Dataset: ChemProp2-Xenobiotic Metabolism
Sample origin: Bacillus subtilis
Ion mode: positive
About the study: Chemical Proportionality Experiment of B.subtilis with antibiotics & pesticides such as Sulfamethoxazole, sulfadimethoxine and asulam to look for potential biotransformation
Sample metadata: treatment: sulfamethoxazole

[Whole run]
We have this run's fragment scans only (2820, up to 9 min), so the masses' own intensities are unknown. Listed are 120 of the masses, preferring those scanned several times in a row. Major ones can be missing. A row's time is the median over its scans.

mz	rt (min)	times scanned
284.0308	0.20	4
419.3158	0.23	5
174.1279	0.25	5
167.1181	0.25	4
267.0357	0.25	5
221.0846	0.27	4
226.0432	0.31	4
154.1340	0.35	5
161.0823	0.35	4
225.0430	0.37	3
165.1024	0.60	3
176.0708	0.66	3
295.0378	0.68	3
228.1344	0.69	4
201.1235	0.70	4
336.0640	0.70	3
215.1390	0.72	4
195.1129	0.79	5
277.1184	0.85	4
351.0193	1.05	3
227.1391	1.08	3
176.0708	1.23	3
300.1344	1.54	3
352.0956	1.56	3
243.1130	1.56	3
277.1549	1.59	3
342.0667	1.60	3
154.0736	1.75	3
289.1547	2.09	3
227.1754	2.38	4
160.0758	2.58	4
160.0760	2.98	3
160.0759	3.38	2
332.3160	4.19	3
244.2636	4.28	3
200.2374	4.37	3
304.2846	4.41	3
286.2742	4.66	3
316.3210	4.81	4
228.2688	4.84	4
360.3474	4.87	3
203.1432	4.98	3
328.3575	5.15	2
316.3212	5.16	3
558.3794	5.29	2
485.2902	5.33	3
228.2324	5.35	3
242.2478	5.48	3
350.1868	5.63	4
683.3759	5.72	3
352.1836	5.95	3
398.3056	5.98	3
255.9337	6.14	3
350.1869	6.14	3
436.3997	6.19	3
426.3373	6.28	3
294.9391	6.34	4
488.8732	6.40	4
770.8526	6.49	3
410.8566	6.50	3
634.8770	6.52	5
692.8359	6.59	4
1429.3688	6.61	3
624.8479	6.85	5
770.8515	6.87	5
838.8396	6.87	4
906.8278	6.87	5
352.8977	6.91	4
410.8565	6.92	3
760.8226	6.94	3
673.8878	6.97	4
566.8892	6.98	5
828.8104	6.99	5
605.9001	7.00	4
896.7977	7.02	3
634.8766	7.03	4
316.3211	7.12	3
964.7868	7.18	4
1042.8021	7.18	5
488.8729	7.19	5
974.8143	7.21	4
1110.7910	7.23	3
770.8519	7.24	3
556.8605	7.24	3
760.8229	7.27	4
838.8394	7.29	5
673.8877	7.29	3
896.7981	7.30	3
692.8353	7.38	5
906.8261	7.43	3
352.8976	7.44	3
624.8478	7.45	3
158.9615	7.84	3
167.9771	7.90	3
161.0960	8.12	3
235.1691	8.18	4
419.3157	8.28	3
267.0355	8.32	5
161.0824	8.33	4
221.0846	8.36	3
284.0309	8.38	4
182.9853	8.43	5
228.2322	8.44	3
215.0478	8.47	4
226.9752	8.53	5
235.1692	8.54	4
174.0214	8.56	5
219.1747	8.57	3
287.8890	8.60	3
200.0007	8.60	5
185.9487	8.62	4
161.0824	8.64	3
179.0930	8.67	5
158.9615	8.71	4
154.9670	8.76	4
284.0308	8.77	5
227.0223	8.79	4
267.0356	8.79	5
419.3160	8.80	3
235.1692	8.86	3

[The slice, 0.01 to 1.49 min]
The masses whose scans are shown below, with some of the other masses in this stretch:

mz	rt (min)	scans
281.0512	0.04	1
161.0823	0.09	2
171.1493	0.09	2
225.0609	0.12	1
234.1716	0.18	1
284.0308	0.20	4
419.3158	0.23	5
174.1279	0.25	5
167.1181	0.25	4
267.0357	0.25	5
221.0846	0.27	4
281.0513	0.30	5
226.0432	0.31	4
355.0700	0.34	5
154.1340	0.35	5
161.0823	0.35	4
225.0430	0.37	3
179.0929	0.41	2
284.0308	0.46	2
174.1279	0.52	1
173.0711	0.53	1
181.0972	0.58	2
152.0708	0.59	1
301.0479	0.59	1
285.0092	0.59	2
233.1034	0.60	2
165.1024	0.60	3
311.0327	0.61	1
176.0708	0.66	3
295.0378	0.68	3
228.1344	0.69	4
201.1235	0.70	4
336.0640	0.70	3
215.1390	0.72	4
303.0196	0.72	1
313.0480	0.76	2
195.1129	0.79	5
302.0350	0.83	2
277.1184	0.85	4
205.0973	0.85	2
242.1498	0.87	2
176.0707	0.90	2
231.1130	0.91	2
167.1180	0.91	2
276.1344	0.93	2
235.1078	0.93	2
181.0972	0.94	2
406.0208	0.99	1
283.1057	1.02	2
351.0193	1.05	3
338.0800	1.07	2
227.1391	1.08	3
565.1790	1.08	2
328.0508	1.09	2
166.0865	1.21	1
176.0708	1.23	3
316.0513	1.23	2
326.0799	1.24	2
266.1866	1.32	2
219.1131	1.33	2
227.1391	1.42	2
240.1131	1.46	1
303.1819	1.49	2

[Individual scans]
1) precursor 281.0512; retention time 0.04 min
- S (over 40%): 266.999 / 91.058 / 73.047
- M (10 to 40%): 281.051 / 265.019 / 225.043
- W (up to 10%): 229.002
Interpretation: Reads as siloxane background ion.

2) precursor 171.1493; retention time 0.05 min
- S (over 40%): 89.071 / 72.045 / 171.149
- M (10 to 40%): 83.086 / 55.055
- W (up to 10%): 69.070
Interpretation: Assigned ions: 89.071 C3H9N2O+, 83.086 C6H11+, 72.045 C3H6NO+, 69.070 C5H9+, 55.055 C4H7+. Likely formula C9H18N2O ([M+H]+, ion C9H19N2O+).
Candidates for C9H18N2O [M+H]+, with the chance of each:
3-Cyclohexyl-1,1-dimethylurea, CN(C)C(=O)NC1CCCCC1: 0.14
not listed: 0.86

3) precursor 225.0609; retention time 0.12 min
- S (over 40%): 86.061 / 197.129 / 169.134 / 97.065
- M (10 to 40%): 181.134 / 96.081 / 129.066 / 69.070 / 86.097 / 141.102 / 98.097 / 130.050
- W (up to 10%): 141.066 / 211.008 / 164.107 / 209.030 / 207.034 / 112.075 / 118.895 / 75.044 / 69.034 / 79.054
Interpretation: Low-mass fragments fit 129.066 C5H9N2O2+, 86.061 C4H8NO+, 75.044 C3H7O2+.

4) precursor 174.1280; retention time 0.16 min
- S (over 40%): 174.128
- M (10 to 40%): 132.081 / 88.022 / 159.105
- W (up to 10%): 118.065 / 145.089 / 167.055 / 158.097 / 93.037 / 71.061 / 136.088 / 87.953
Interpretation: Fragment formulas: 158.097 C11H12N+, 132.081 C9H10N+, 118.065 C8H8N+. [M+H]+ of C12H15N; best candidate, uncertain: 2,2,4-Trimethyl-1,2-dihydroquinoline, CC1=CC(C)(C)Nc2ccccc21.
Candidates for C12H15N [M+H]+, with the chance of each:
2,2,4-Trimethyl-1,2-dihydroquinoline, CC1=CC(C)(C)Nc2ccccc21: 0.67
not listed: 0.33

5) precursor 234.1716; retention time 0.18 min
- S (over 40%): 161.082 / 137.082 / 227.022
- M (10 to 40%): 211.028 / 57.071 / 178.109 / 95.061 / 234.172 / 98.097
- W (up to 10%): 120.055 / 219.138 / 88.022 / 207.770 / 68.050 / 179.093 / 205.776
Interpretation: Fragment formulas: 161.082 C8H9N4+, 137.082 C6H9N4+. Likely formula C12H19N5 ([M+H]+, ion C12H20N5+).

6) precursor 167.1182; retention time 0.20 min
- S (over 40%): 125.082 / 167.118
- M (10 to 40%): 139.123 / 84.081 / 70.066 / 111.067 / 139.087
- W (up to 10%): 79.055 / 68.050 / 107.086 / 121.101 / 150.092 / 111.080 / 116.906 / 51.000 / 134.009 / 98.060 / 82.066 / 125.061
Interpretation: Assigned product ions: 139.123 C8H15N2+, 139.087 C7H11N2O+, 84.081 C5H10N+, 70.066 C4H8N+. Ion formula C9H15N2O+; adduct and structure open.

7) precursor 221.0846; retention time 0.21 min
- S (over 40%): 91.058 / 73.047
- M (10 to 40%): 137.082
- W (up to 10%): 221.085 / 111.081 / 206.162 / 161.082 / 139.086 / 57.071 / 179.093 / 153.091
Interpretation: Reads as metal adduct ion.

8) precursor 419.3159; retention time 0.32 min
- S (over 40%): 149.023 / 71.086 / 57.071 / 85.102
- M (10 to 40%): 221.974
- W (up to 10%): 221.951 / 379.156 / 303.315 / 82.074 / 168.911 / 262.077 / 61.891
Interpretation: Fragment formulas: 149.023 C8H5O3+, 85.102 C6H13+, 71.086 C5H11+, 57.071 C4H9+. Likely formula C26H42O4 ([M+H]+, ion C26H43O4+). Likely class: Benzene and substituted derivatives.

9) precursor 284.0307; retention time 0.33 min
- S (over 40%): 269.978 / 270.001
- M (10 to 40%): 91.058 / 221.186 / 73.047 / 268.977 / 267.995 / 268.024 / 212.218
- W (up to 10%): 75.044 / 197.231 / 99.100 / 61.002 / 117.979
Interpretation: Reads as inorganic or metal-containing ion. This scan alone may not settle the call.

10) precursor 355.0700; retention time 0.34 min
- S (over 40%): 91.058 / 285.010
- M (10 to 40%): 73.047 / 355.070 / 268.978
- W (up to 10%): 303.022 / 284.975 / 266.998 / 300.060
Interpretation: Reads as siloxane background ion.

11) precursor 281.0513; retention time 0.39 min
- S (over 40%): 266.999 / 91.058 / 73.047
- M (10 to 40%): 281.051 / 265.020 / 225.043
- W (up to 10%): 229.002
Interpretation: Reads as siloxane background ion.

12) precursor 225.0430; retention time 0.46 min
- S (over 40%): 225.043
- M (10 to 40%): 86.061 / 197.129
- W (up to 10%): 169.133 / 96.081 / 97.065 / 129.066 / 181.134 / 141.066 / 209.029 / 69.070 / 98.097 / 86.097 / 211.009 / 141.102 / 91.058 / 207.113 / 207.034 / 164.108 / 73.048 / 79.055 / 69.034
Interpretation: Low-mass fragments fit 97.065 C6H9O+, 86.061 C4H8NO+, 79.055 C6H7+, 69.070 C5H9+.

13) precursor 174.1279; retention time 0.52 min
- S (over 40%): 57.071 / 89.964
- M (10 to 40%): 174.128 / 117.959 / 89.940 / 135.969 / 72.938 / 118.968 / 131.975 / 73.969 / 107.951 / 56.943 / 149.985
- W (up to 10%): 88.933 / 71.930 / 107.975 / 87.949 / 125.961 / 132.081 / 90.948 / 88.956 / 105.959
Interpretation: Fragments: 132.081 C9H10N+, 57.071 C4H9+. Tentative composition C12H16N+. Much of the strong signal is not assigned to this ion.

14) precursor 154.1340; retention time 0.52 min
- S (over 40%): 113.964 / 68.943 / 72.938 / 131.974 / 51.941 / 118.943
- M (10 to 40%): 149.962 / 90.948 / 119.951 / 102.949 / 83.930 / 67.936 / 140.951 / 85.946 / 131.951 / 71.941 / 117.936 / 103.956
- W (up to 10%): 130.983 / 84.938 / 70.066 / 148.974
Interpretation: Ion formula C8H16N3+; adduct and structure open. This scan alone may not settle the call. Much of the strong signal is not assigned to this ion.

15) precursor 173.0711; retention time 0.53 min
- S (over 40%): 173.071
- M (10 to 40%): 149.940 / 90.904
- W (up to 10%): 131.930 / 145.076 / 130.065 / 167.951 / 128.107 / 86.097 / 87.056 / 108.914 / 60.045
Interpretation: Precursor loses CO to 145.076, HNCO to 130.065. Low-mass fragments fit 145.076 C9H9N2+, 130.065 C9H8N+.

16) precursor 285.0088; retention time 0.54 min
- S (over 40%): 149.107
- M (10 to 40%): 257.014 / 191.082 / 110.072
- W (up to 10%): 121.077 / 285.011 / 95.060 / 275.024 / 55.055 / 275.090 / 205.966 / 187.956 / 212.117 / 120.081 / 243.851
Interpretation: Precursor loses CO to 257.014.

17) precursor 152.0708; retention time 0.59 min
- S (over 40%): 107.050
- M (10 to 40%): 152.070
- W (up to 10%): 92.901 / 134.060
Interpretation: Ion formula C8H10NO2+; adduct and structure open.

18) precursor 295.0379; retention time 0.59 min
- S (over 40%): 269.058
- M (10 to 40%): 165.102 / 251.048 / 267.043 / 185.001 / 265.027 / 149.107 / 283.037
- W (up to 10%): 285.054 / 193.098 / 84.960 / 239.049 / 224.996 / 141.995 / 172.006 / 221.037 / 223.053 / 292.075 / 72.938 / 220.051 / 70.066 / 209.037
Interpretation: Reads as iron adduct ion (FeC11H15N2O4+). This scan alone may not settle the call.

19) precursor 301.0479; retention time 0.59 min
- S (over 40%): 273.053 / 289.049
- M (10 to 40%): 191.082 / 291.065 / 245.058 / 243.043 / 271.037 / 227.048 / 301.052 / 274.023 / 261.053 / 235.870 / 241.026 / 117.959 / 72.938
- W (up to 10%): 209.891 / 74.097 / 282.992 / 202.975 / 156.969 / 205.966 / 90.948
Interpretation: Reads as iron adduct ion (FeC10H17N2O5+).

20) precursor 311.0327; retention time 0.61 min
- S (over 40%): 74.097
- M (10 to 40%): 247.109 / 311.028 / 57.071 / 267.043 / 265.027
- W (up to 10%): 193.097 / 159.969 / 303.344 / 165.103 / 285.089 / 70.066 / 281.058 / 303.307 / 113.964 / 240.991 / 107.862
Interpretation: Precursor loses CO2 to 267.043, CH2O2 to 265.027. Low-mass fragments fit 74.097 C4H12N+.

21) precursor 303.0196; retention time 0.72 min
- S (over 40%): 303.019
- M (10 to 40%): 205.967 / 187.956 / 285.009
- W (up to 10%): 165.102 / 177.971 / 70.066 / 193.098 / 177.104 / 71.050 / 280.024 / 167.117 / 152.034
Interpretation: Precursor loses H2O to 285.009. Low-mass fragments fit 70.066 C4H8N+.

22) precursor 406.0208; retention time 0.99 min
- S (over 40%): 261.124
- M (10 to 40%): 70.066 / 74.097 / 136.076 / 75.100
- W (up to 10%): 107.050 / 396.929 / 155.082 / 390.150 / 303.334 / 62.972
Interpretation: Low-mass fragments fit 136.076 C8H10NO+, 107.050 C7H7O+.

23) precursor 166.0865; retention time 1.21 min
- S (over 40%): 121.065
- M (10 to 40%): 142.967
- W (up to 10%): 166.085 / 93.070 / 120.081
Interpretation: Fragments: 121.065 C8H9O+, 93.070 C7H9+. Ion formula C9H12NO2+; adduct and structure open.

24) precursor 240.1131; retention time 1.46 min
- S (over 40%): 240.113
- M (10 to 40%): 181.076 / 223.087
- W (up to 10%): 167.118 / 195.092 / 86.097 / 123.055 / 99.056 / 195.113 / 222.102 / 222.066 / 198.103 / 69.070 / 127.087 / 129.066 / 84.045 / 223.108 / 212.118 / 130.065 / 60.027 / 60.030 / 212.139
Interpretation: Assigned product ions: 223.087 C14H11N2O+, 195.092 C13H11N2+, 181.076 C12H9N2+, 123.055 C6H7N2O+. Likely formula C14H13N3O ([M+H]+, ion C14H14N3O+).

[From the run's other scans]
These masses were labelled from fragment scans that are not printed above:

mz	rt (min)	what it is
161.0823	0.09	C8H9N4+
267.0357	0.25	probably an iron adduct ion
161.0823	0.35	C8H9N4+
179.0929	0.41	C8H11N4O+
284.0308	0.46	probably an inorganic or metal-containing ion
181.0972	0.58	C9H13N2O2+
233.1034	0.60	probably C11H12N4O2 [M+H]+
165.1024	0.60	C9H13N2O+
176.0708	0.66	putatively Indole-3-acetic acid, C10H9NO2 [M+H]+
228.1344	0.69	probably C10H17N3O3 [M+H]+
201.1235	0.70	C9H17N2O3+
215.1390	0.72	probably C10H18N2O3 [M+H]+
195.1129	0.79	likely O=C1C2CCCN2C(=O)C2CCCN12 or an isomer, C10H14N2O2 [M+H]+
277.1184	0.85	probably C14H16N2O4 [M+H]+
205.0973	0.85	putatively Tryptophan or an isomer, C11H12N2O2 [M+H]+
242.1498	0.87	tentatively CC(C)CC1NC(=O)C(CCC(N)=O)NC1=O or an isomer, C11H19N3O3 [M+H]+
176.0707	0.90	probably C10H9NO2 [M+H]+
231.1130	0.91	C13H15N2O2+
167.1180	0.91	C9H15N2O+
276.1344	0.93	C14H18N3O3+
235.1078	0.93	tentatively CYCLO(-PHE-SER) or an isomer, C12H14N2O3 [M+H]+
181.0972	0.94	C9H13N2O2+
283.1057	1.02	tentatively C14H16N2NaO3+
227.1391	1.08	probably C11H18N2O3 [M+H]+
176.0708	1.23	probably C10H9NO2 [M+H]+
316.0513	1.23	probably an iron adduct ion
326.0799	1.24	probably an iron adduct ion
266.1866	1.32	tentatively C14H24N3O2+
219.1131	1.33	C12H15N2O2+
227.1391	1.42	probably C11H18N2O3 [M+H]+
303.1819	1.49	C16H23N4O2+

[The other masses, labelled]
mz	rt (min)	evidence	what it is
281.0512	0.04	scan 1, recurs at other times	probably a siloxane background ion (perhaps background, or a peak's tail)
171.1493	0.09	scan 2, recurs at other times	probably C9H18N2O [M+H]+ (perhaps background, or a peak's tail)
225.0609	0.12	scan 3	no label
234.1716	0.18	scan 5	probably C12H19N5 [M+H]+
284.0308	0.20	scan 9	probably an inorganic or metal-containing ion
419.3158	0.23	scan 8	probably C26H42O4 [M+H]+
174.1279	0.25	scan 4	tentatively 2,2,4-Trimethyl-1,2-dihydroquinoline, C12H15N [M+H]+, usually a lab contaminant
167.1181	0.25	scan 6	probably C9H15N2O+
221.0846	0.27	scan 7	probably a metal adduct ion
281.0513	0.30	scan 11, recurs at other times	probably a siloxane background ion (perhaps background, or a peak's tail)
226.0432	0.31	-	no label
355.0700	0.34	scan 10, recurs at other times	probably a siloxane background ion (perhaps background, or a peak's tail)
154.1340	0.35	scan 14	probably C8H16N3+ (the spectrum may be mixed)
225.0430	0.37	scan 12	no label
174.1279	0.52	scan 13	tentatively C12H16N+ (the spectrum may be mixed)
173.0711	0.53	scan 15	no label
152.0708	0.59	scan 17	C8H10NO2+
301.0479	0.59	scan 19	probably an iron adduct ion
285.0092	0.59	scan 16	no label
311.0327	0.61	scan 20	no label
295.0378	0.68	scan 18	probably an iron adduct ion
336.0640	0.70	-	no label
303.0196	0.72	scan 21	no label
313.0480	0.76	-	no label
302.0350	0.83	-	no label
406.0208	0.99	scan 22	no label
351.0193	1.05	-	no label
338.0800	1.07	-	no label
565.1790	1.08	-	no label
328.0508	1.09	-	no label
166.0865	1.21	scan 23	C9H12NO2+
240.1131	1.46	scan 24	probably C14H13N3O [M+H]+